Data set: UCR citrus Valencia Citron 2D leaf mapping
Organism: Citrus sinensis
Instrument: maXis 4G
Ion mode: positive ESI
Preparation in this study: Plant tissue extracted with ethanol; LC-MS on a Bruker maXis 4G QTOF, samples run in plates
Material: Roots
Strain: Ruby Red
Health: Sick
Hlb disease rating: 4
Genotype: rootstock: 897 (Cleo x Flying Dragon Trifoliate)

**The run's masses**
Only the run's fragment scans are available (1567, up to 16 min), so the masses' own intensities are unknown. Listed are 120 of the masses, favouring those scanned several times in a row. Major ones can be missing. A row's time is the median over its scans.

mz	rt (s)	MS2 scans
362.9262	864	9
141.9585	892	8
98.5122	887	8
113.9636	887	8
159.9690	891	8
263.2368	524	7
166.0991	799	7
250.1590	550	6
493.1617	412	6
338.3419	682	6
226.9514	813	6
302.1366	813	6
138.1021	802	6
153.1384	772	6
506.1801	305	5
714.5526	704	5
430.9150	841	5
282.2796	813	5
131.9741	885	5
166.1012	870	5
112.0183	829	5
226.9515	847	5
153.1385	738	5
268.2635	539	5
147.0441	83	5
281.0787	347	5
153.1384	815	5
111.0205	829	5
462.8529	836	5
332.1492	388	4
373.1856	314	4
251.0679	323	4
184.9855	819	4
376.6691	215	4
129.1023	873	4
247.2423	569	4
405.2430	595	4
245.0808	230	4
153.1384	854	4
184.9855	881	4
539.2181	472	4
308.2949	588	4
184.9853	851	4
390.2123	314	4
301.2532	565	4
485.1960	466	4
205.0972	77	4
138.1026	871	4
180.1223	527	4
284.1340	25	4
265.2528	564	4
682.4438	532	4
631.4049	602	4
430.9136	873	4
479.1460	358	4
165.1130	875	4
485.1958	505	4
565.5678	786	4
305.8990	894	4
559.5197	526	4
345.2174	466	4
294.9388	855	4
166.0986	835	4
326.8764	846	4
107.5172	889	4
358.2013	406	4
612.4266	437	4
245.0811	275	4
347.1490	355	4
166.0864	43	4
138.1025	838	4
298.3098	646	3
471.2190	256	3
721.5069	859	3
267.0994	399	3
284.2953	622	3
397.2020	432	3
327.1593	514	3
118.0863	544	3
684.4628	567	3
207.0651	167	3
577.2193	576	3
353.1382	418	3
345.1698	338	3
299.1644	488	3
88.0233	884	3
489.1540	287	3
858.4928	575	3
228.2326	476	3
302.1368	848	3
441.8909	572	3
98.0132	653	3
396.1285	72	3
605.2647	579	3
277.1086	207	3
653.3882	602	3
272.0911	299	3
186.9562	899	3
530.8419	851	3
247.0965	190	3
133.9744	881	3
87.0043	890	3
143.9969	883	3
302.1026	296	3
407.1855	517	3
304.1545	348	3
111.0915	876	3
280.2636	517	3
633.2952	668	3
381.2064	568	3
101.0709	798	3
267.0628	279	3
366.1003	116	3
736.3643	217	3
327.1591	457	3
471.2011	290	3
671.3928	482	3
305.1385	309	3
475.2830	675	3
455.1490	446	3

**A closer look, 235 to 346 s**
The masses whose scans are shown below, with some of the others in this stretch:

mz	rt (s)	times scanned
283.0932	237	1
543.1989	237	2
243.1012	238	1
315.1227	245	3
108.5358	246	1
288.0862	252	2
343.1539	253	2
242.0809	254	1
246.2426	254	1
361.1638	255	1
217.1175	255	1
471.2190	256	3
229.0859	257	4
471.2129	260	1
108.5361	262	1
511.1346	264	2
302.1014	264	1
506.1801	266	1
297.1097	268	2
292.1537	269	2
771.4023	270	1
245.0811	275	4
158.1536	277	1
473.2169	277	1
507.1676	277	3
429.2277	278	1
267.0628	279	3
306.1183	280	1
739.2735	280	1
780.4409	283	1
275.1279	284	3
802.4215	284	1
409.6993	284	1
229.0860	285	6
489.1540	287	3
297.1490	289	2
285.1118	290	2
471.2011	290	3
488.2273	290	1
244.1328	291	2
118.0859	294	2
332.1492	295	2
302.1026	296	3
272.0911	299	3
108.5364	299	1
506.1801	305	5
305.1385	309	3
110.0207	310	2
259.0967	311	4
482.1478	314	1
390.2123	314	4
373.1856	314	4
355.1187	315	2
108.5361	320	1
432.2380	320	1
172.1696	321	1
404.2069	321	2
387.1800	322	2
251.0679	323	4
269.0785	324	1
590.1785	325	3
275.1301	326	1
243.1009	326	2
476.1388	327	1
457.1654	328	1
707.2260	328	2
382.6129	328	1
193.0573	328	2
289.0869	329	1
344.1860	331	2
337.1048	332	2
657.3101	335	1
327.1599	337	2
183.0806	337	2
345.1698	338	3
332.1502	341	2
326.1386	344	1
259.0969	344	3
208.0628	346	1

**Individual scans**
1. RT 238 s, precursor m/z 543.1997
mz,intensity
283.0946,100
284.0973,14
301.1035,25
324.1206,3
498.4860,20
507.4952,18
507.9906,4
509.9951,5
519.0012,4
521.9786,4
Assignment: Composition C30H32NaO8+; not identified further. This scan alone may not settle the call.
Peak formulas, by exact mass: 301.1035: C15H18NaO5+

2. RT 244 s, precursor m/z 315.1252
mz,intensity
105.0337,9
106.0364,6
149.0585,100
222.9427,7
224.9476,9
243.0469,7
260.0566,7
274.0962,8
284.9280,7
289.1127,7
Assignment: Likely Diethylene glycol dibenzoate, O=C(OCCOCCOC(=O)c1ccccc1)c1ccccc1 (C18H18O5, [M+H]+). This scan alone may not settle the call.
Peak formulas, by exact mass: 105.0337: C7H5O+ benzoyl | 149.0585: C9H9O2+ (piece *CCOC(=O)c1ccccc1)
Ranked candidates for C18H18O5 [M+H]+: 0.75 Diethylene glycol dibenzoate, O=C(OCCOCCOC(=O)c1ccccc1)c1ccccc1 | 0.25 other

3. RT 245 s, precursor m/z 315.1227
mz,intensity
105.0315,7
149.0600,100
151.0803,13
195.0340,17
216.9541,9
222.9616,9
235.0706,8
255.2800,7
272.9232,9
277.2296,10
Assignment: Tentatively Diethylene glycol dibenzoate, O=C(OCCOCCOC(=O)c1ccccc1)c1ccccc1 (C18H18O5, [M+H]+).
Peak formulas, by exact mass: 149.0600: C9H9O2+
Ranked candidates for C18H18O5 [M+H]+: 0.56 Diethylene glycol dibenzoate, O=C(OCCOCCOC(=O)c1ccccc1)c1ccccc1 | 0.44 other

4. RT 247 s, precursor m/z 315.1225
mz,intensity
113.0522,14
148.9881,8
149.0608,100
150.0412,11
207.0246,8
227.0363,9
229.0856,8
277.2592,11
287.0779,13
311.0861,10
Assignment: Tentative composition C18H19O5+.
Peak formulas, by exact mass: 149.0608: C9H9O2+ | 229.0856: C14H13O3+ loss of C4H6O2

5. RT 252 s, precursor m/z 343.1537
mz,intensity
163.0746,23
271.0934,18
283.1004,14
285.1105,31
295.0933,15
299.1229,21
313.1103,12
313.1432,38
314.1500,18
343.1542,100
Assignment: Tentative composition C20H23O5+.

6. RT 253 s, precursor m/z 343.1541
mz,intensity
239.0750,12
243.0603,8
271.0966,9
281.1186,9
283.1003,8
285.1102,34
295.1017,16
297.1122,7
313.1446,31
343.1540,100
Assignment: Tentative composition C20H23O5+.

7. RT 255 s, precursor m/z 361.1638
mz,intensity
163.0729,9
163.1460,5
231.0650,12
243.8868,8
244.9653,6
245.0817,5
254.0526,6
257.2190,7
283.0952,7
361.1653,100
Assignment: Tentative composition C20H25O6+.

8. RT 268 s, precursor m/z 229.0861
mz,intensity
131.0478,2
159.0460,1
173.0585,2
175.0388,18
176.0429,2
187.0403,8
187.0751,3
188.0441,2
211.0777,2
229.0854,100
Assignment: C14H13O3+; most likely C14H12O3 as [M+H]+. No structure assigned.
Peak formulas, by exact mass: 131.0478: C9H7O+ loss of C5H6O2 | 173.0585: C11H9O2+ loss of C3H4O | 175.0388: C10H7O3+ loss of C4H6 | 187.0403: C11H7O3+ loss of C3H6 | 187.0751: C12H11O2+ loss of C2H2O | 229.0854: C14H13O3+ precursor
Ranked candidates for C14H12O3 [M+H]+: 0.18 Seselin, CC1(C)C=Cc2c(ccc3ccc(=O)oc23)O1 | 0.11 Xanthyletin, CC1(C)C=Cc2cc3ccc(=O)oc3cc2O1 | 0.71 other

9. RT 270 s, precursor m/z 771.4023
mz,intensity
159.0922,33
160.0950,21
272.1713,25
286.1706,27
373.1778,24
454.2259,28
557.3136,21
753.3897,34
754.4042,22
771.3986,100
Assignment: Precursor loses H2O to 753.3897.

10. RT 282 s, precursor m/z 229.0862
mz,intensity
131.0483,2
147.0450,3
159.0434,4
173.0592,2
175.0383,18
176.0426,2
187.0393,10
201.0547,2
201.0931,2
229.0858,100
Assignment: Composition C14H13O3+; not identified further.
Peak formulas, by exact mass: 131.0483: C9H7O+ loss of C5H6O2 | 147.0450: C9H7O2+ loss of C5H6O | 159.0434: C10H7O2+ loss of C4H6O | 173.0592: C11H9O2+ loss of C3H4O | 175.0383: C10H7O3+ loss of C4H6 | 187.0393: C11H7O3+ loss of C3H6 | 201.0547: C12H9O3+ loss of C2H4 | 229.0858: C14H13O3+ precursor

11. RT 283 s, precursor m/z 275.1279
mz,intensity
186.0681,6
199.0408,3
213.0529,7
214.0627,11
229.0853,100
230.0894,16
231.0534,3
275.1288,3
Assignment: C16H19O4+; most likely C16H18O4 as [M+H]+. No structure assigned. Class: Coumarins and derivatives.
Peak formulas, by exact mass: 213.0529: C13H9O3+ | 229.0853: C14H13O3+ loss of C2H6O | 275.1288: C16H19O4+ precursor
Ranked candidates for C16H18O4 [M+H]+: 0.06 CCOC(C)(C)C=Cc1cc2ccc(=O)oc2cc1O (in silico) | 0.05 CCOC(C)(C)C1Cc2cc3ccc(=O)oc3cc2O1 (in silico) | 0.03 CCOC1Cc2cc3ccc(=O)oc3cc2OC1(C)C (in silico) | 0.86 other

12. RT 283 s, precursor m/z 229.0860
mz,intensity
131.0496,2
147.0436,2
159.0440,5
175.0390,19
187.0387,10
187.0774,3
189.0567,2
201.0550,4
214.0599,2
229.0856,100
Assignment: Composition C14H13O3+; not identified further.
Peak formulas, by exact mass: 131.0496: C9H7O+ loss of C5H6O2 | 147.0436: C9H7O2+ loss of C5H6O | 159.0440: C10H7O2+ loss of C4H6O | 175.0390: C10H7O3+ loss of C4H6 | 187.0387: C11H7O3+ loss of C3H6 | 201.0550: C12H9O3+ loss of C2H4 | 229.0856: C14H13O3+ precursor

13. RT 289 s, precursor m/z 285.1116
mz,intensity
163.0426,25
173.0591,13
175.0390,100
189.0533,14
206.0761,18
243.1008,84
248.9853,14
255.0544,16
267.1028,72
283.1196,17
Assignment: Precursor loses C2H2O to 243.1008.

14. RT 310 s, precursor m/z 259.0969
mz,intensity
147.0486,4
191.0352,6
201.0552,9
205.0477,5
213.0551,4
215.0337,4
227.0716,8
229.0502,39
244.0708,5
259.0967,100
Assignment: Composition C15H15O4+; not identified further.
Peak formulas, by exact mass: 191.0352: C10H7O4+ loss of C5H8 | 201.0552: C12H9O3+ loss of C3H6O | 205.0477: C11H9O4+ loss of C4H6 | 213.0551: C13H9O3+ loss of C2H6O | 215.0337: C12H7O4+ loss of C3H8 | 227.0716: C14H11O3+ loss of CH4O | 229.0502: C13H9O4+ loss of C2H6 | 259.0967: C15H15O4+ precursor

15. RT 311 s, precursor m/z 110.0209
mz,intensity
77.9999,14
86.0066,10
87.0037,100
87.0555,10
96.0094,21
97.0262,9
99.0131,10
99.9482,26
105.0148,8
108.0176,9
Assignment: Reads as inorganic or metal-containing ion. This scan alone may not settle the call.

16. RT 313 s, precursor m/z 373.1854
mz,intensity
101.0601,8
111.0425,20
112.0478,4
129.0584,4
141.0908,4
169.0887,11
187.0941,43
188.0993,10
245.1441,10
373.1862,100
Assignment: Composition C18H29O8+; not identified further. This scan alone may not settle the call.

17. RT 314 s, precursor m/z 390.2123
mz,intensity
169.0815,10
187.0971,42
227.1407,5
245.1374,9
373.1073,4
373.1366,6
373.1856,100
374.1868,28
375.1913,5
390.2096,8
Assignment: C18H32NO8+; most likely C18H28O8 as [M+NH4]+. No structure assigned. This scan alone may not settle the call.
Peak formulas, by exact mass: 187.0971: C9H15O4+ | 227.1407: C16H19O+ | 245.1374: C12H21O5+ | 373.1856: C18H29O8+ loss of NH3 | 390.2096: C18H32NO8+ precursor

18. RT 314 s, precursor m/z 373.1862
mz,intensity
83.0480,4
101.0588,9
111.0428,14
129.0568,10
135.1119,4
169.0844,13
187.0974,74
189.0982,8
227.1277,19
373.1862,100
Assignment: Elutes with scan 17, and the two masses fit one molecule, C18H28O8, as [M+NH4]+ there and [M+H]+ here. That would make the ion C18H29O8+.
Peak formulas, by exact mass: 83.0480: C5H7O+ | 101.0588: C5H9O2+ | 111.0428: C6H7O2+ | 169.0844: C9H13O3+ | 187.0974: C9H15O4+ | 227.1277: C12H19O4+ | 373.1862: C18H29O8+ precursor

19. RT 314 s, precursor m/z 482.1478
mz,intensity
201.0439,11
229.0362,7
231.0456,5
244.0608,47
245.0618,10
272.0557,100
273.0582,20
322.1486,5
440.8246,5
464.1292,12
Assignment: C25H24NO9+; most likely C25H23NO9 as [M+H]+. No structure assigned.
Peak formulas, by exact mass: 244.0608: C13H10NO4+ | 272.0557: C14H10NO5+ | 464.1292: C25H22NO8+ loss of H2O

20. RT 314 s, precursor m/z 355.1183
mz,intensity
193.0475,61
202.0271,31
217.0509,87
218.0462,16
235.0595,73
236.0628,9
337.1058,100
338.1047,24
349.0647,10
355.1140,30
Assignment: Tentative composition C20H19O6+. This scan alone may not settle the call.
Peak formulas, by exact mass: 217.0509: C12H9O4+ | 235.0595: C12H11O5+ | 337.1058: C20H17O5+ loss of H2O | 355.1140: C20H19O6+ precursor
Ranked candidates for C20H18O6 [M+H]+: 0.07 CCOc1cc(C=C2C(=O)OC(C)(c3ccccc3)OC2=O)ccc1O | 0.03 CC(=CCc1c(O)ccc2c1OC(c1ccc(O)cc1)CC2=O)C(=O)O | 0.90 other

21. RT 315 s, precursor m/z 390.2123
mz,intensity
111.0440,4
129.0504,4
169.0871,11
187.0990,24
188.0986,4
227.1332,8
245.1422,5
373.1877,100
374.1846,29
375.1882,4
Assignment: Composition C18H32NO8+; not identified further.
Peak formulas, by exact mass: 111.0440: C6H7O2+ | 169.0871: C9H13O3+ | 373.1877: C18H29O8+ loss of NH3

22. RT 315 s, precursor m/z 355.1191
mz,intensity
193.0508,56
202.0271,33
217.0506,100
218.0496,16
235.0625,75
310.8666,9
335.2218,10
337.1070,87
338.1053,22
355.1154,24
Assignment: Tentative composition C20H19O6+. This scan alone may not settle the call.
Peak formulas, by exact mass: 193.0508: C10H9O4+ | 217.0506: C12H9O4+ | 337.1070: C20H17O5+ loss of H2O | 355.1154: C20H19O6+ precursor
Ranked candidates for C20H18O6 [M+H]+: 0.07 CCOc1cc(C=C2C(=O)OC(C)(c3ccccc3)OC2=O)ccc1O | 0.03 CC(=CCc1c(O)ccc2c1OC(c1ccc(O)cc1)CC2=O)C(=O)O | 0.90 other

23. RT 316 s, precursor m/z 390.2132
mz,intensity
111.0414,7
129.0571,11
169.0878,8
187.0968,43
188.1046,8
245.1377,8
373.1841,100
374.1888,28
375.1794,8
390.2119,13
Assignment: C18H32NO8+; most likely C18H28O8 as [M+NH4]+. No structure assigned. This scan alone may not settle the call.
Peak formulas, by exact mass: 187.0968: C9H15O4+ | 245.1377: C12H21O5+ | 373.1841: C18H29O8+ loss of NH3 | 390.2119: C18H32NO8+ precursor

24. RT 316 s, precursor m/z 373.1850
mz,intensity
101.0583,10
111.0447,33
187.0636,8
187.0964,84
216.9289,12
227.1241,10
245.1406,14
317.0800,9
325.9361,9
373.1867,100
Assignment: Comes out with scan 17, and the two masses fit one molecule, C18H28O8, as [M+NH4]+ there and [M+H]+ here. So this ion is probably C18H29O8+.
Peak formulas, by exact mass: 101.0583: C5H9O2+ | 111.0447: C6H7O2+ | 187.0964: C9H15O4+ | 373.1867: C18H29O8+ precursor

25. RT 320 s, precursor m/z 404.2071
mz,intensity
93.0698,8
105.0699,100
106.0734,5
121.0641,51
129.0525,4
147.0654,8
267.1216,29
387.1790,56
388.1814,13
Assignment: C22H30NO6+; most likely C22H26O6 as [M+NH4]+. No structure assigned.
Peak formulas, by exact mass: 93.0698: C7H9+ | 105.0699: C8H9+ | 121.0641: C8H9O+ | 147.0654: C6H11O4+ | 267.1216: C14H19O5+ | 387.1790: C22H27O6+ loss of NH3
Ranked candidates for C22H26O6 [M+NH4]+: 0.47 Cc1ccc(C2OC3COC(c4ccc(C)cc4)OC3C(C(O)CO)O2)cc1 | 0.06 Cc1cccc(C2OC3COC(c4cccc(C)c4)OC3C(C(O)CO)O2)c1 | 0.05 Cc1ccccc1C1OC2COC(c3ccccc3C)OC2C(C(O)CO)O1 | 0.04 Cc1ccc(C2OCC(C3OC(c4ccc(C)cc4)OC3C(O)CO)O2)cc1 | 0.38 other

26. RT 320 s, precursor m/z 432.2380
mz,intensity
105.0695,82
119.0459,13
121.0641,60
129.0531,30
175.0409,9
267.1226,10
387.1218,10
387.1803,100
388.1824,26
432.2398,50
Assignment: Precursor loses C2H7N to 387.1803.

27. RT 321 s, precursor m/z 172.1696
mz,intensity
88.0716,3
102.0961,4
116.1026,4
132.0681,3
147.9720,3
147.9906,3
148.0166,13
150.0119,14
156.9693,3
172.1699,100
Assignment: Tentative composition C10H22NO+. This scan alone may not settle the call.

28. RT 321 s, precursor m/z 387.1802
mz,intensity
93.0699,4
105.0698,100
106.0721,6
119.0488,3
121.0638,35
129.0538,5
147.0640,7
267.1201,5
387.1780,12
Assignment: Comes out with scan 25, and the two masses fit one molecule, C22H26O6, as [M+NH4]+ there and [M+H]+ here. Tentatively Cc1ccc(C2OC3COC(c4ccc(C)cc4)OC3C(C(O)CO)O2)cc1 (C22H26O6, [M+H]+).
Peak formulas, by exact mass: 105.0698: C8H9+ | 121.0638: C8H9O+ | 129.0538: C6H9O3+ | 147.0640: C6H11O4+ | 267.1201: C14H19O5+ | 387.1780: C22H27O6+ precursor
Ranked candidates for C22H26O6 [M+H]+: 0.50 Cc1ccc(C2OC3COC(c4ccc(C)cc4)OC3C(C(O)CO)O2)cc1 | 0.05 Cc1ccc(C2OCC(C3OC(c4ccc(C)cc4)OC3C(O)CO)O2)cc1 | 0.04 Cc1ccc(C2OCC(C(O)C(O)C3COC(c4ccc(C)cc4)O3)O2)cc1 | 0.41 other

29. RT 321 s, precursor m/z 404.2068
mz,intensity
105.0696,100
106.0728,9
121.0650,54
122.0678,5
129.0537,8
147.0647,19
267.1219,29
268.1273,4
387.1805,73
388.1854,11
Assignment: Comes out with scan 28, and the two masses fit one molecule, C22H26O6, as [M+H]+ there and [M+NH4]+ here. So this ion is probably C22H30NO6+.
Peak formulas, by exact mass: 105.0696: C8H9+ | 121.0650: C8H9O+ | 129.0537: C6H9O3+ | 147.0647: C6H11O4+ | 267.1219: C14H19O5+ | 387.1805: C22H27O6+ loss of NH3
Ranked candidates for C22H26O6 [M+NH4]+: 0.47 Cc1ccc(C2OC3COC(c4ccc(C)cc4)OC3C(C(O)CO)O2)cc1 | 0.06 Cc1cccc(C2OC3COC(c4cccc(C)c4)OC3C(C(O)CO)O2)c1 | 0.05 Cc1ccccc1C1OC2COC(c3ccccc3C)OC2C(C(O)CO)O1 | 0.04 Cc1ccc(C2OCC(C3OC(c4ccc(C)cc4)OC3C(O)CO)O2)cc1 | 0.38 other

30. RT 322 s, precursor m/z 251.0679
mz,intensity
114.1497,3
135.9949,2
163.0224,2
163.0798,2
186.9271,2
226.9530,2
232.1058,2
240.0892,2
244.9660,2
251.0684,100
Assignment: Composition C14H12NaO3+; not identified further. Another ion of the same compound would help confirm this.

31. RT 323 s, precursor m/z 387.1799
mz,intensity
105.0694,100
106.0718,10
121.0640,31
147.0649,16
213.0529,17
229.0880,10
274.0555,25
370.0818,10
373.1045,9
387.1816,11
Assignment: Elutes with scan 25, and the two masses fit one molecule, C22H26O6, as [M+NH4]+ there and [M+H]+ here. The ion is then C22H27O6+.
Peak formulas, by exact mass: 105.0694: C8H9+ | 121.0640: C8H9O+ | 147.0649: C6H11O4+ | 213.0529: C13H9O3+ | 387.1816: C22H27O6+ precursor
Ranked candidates for C22H26O6 [M+H]+: 0.44 Cc1ccc(C2OC3COC(c4ccc(C)cc4)OC3C(C(O)CO)O2)cc1 | 0.08 Cc1ccc(C2OC3COC(c4ccccc4C)OC3C(C(O)CO)O2)cc1 | 0.06 Cc1cccc(C2OC3COC(c4cccc(C)c4)OC3C(C(O)CO)O2)c1 | 0.04 Cc1ccccc1C1OC2COC(c3ccccc3C)OC2C(C(O)CO)O1 | 0.38 other

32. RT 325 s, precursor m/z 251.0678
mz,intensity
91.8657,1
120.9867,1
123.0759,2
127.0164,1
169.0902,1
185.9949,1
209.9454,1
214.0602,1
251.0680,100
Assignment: Composition C14H12NaO3+; not identified further. Another ion of the same compound would help confirm this.

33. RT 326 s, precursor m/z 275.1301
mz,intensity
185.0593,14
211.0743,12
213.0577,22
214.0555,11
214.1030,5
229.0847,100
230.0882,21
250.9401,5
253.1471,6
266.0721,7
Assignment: C16H19O4+; most likely C16H18O4 as [M+H]+. No structure assigned. This scan alone may not settle the call.
Peak formulas, by exact mass: 185.0593: C12H9O2+ loss of C4H10O2 | 211.0743: C14H11O2+ | 229.0847: C14H13O3+ loss of C2H6O

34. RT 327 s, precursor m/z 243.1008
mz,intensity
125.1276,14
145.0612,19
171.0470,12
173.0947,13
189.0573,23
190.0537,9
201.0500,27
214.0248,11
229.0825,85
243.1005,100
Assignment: Composition C15H15O3+; not identified further. This scan alone may not settle the call. Some main peaks are unassigned, so the spectrum may be mixed.

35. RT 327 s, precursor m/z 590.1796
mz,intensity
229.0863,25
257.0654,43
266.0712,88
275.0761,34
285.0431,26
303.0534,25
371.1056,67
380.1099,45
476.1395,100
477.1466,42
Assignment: Precursor loses C12H20O10 to 266.0712. Ranked ion formulas (unconfirmed): C35H28NO8+, score 0.10.

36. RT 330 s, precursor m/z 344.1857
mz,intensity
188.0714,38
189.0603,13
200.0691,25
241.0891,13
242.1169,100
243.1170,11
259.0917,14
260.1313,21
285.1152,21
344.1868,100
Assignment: Composition C20H26NO4+; not identified further. Class: Quinolines and derivatives.
Peak formulas, by exact mass: 188.0714: C11H10NO2+ | 200.0691: C12H10NO2+ | 242.1169: C15H16NO2+ | 243.1170: C19H15+ | 344.1868: C20H26NO4+ precursor

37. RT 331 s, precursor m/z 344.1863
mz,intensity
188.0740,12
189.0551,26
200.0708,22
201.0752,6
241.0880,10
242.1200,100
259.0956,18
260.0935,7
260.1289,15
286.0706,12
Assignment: Tentative composition C20H26NO4+. This scan alone may not settle the call.

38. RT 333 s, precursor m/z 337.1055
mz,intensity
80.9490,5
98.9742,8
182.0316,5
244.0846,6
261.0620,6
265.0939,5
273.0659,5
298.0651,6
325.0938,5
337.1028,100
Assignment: Tentative composition C18H18NaO5+. Another ion of the same compound would help confirm this.

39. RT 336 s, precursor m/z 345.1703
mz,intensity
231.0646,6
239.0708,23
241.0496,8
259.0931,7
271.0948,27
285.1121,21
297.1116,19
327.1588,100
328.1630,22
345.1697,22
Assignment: C20H25O5+; most likely C20H24O5 as [M+H]+. No structure assigned.
Peak formulas, by exact mass: 231.0646: C13H11O4+ | 271.0948: C16H15O4+ loss of C4H10O | 285.1121: C17H17O4+ loss of C3H8O | 297.1116: C18H17O4+ | 327.1588: C20H23O4+ loss of H2O | 345.1697: C20H25O5+ precursor

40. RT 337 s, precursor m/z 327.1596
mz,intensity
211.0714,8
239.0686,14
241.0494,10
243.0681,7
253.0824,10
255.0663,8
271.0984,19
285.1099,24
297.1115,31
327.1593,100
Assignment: Appears at about the same time as scan 39, and the two masses fit one molecule, C20H24O5, as [M+H]+ there and [M+H-H2O]+ here. So this ion is probably C20H23O4+.
Peak formulas, by exact mass: 239.0686: C15H11O3+ loss of C5H12O | 241.0494: C14H9O4+ loss of C6H14 | 255.0663: C15H11O4+ loss of C5H12 | 271.0984: C16H15O4+ loss of C4H8 | 285.1099: C17H17O4+ loss of C3H6 | 297.1115: C18H17O4+ loss of C2H6 | 327.1593: C20H23O4+ precursor
Ranked candidates for C20H22O4 [M+H]+: 0.14 Dentatin, C=CC(C)(C)c1c2c(c(OC)c3ccc(=O)oc13)C=CC(C)(C)O2 | 0.14 C=CC(C)(C)c1c(OC)c2c(c3ccc(=O)oc13)OC(C)(C)C=C2 | 0.72 other

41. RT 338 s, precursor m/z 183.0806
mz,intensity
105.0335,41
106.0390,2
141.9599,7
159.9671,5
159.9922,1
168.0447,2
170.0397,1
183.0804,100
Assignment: Likely Benzophenone, O=C(c1ccccc1)c1ccccc1 (C13H10O, [M+H]+). Class: Benzene and substituted derivatives. This scan alone may not settle the call.
Peak formulas, by exact mass: 105.0335: C7H5O+ benzoyl | 183.0804: C13H11O+ precursor
Ranked candidates for C13H10O [M+H]+: 0.87 Benzophenone, O=C(c1ccccc1)c1ccccc1 | 0.13 other

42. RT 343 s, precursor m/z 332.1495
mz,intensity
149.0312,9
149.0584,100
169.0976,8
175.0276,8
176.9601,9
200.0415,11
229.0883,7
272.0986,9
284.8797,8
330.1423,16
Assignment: Tentative composition C18H22NO5+.
Peak formulas, by exact mass: 149.0584: C9H9O2+

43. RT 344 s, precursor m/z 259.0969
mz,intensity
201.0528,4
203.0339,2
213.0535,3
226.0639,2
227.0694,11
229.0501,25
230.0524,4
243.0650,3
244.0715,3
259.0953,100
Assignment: Formula C15H14O4, ion [M+H]+. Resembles Xanthoxyletin (COc1c2c(cc3oc(=O)ccc13)OC(C)(C)C=C2) but not peak for peak; possibly an isomer. Compound class: Coumarins and derivatives.
Peak formulas, by exact mass: 201.0528: C12H9O3+ loss of C3H6O | 203.0339: C11H7O4+ loss of C4H8 | 213.0535: C13H9O3+ loss of C2H6O | 227.0694: C14H11O3+ loss of CH4O | 229.0501: C13H9O4+ loss of C2H6 | 243.0650: C14H11O4+ loss of CH4 | 259.0953: C15H15O4+ precursor

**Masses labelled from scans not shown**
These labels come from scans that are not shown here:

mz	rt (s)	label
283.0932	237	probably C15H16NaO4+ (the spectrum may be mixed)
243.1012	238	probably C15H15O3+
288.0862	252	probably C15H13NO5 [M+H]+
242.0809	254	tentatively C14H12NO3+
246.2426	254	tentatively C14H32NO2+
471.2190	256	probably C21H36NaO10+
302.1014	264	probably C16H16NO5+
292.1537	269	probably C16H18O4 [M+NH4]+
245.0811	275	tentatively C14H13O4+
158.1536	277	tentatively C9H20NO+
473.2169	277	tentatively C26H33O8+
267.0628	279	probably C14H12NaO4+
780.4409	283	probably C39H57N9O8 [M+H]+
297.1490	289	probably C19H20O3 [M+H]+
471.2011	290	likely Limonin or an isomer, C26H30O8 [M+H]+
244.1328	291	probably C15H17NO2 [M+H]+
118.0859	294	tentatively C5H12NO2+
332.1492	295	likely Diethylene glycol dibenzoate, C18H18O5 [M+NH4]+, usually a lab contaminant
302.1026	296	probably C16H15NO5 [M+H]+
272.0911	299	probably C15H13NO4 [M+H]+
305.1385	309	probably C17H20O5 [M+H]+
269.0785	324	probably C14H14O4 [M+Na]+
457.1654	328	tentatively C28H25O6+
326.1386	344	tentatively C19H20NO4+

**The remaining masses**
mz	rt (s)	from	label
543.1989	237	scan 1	probably C30H32NaO8+
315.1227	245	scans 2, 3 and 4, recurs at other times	likely Diethylene glycol dibenzoate, C18H18O5 [M+H]+, usually a lab contaminant (perhaps background, or a peak's tail)
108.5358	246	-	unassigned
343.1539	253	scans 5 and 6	tentatively C20H23O5+
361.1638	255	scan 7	tentatively C20H25O6+
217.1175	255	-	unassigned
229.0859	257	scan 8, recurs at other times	probably C14H12O3 [M+H]+ (perhaps background, or a peak's tail)
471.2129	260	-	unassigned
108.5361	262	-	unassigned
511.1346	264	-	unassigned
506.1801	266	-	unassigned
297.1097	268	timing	probably [M+Na]+ of the molecule that gives 292.1537 (C16H18O4)
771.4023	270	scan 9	unassigned
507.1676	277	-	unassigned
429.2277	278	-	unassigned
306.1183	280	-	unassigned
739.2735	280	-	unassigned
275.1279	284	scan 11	probably C16H18O4 [M+H]+
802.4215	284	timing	probably [M+Na]+ of the molecule that gives 780.4409 (C39H57N9O8)
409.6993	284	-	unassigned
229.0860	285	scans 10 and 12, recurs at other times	C14H13O3+ (perhaps background, or a peak's tail)
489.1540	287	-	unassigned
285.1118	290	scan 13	unassigned
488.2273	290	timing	probably [M+NH4]+ of the molecule that gives 471.2011 (likely Limonin or an isomer)
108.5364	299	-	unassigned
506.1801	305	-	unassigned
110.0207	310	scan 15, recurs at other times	probably an inorganic or metal-containing ion (perhaps background, or a peak's tail)
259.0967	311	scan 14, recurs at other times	C15H15O4+ (perhaps background, or a peak's tail)
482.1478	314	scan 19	probably C25H23NO9 [M+H]+
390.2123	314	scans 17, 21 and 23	probably C18H28O8 [M+NH4]+
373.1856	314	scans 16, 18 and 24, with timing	probably [M+H]+ of the molecule that gives 390.2123 (C18H28O8)
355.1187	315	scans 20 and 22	tentatively C20H19O6+
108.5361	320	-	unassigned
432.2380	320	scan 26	unassigned
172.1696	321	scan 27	tentatively C10H22NO+
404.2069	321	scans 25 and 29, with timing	probably [M+NH4]+ of the molecule that gives 387.1800 (C22H26O6)
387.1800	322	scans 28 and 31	tentatively Cc1ccc(C2OC3COC(c4ccc(C)cc4)OC3C(C(O)CO)O2)cc1, C22H26O6 [M+H]+
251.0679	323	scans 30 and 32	probably C14H12NaO3+
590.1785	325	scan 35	unassigned
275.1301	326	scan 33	probably C16H18O4 [M+H]+
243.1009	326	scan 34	probably C15H15O3+ (the spectrum may be mixed)
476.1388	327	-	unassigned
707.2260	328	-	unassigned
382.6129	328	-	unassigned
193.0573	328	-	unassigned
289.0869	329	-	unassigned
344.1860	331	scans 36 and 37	C20H26NO4+
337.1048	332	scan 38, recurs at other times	tentatively C18H18NaO5+ (perhaps background, or a peak's tail)
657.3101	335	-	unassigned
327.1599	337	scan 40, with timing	probably [M+H-H2O]+ of the molecule that gives 345.1698 (C20H24O5)
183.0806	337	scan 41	likely Benzophenone, C13H10O [M+H]+, usually a lab contaminant
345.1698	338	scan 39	probably C20H24O5 [M+H]+
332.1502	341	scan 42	tentatively C18H22NO5+
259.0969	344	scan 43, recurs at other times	tentatively Xanthoxyletin or an isomer, C15H14O4 [M+H]+ (perhaps background, or a peak's tail)
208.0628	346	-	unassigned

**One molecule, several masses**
- At 269 s, 2 masses probably come from one molecule, C16H18O4: 292.1537 [M+NH4]+ and 297.1097 [M+Na]+.
- At 283 s, 2 masses probably come from one molecule, C39H57N9O8: 780.4409 [M+H]+ and 802.4215 [M+Na]+.
- At 290 s, 2 masses probably come from one molecule, likely Limonin or an isomer (C26H30O8): 471.2011 [M+H]+ and 488.2273 [M+NH4]+.
- At 314 s, 2 masses probably come from one molecule, C18H28O8: 390.2123 [M+NH4]+ and 373.1856 [M+H]+.
- At 322 s, 2 masses probably come from one molecule, tentatively Cc1ccc(C2OC3COC(c4ccc(C)cc4)OC3C(C(O)CO)O2)cc1 (C22H26O6): 387.1800 [M+H]+ and 404.2069 [M+NH4]+.
- At 338 s, 2 masses probably come from one molecule, C20H24O5: 345.1698 [M+H]+ and 327.1599 [M+H-H2O]+.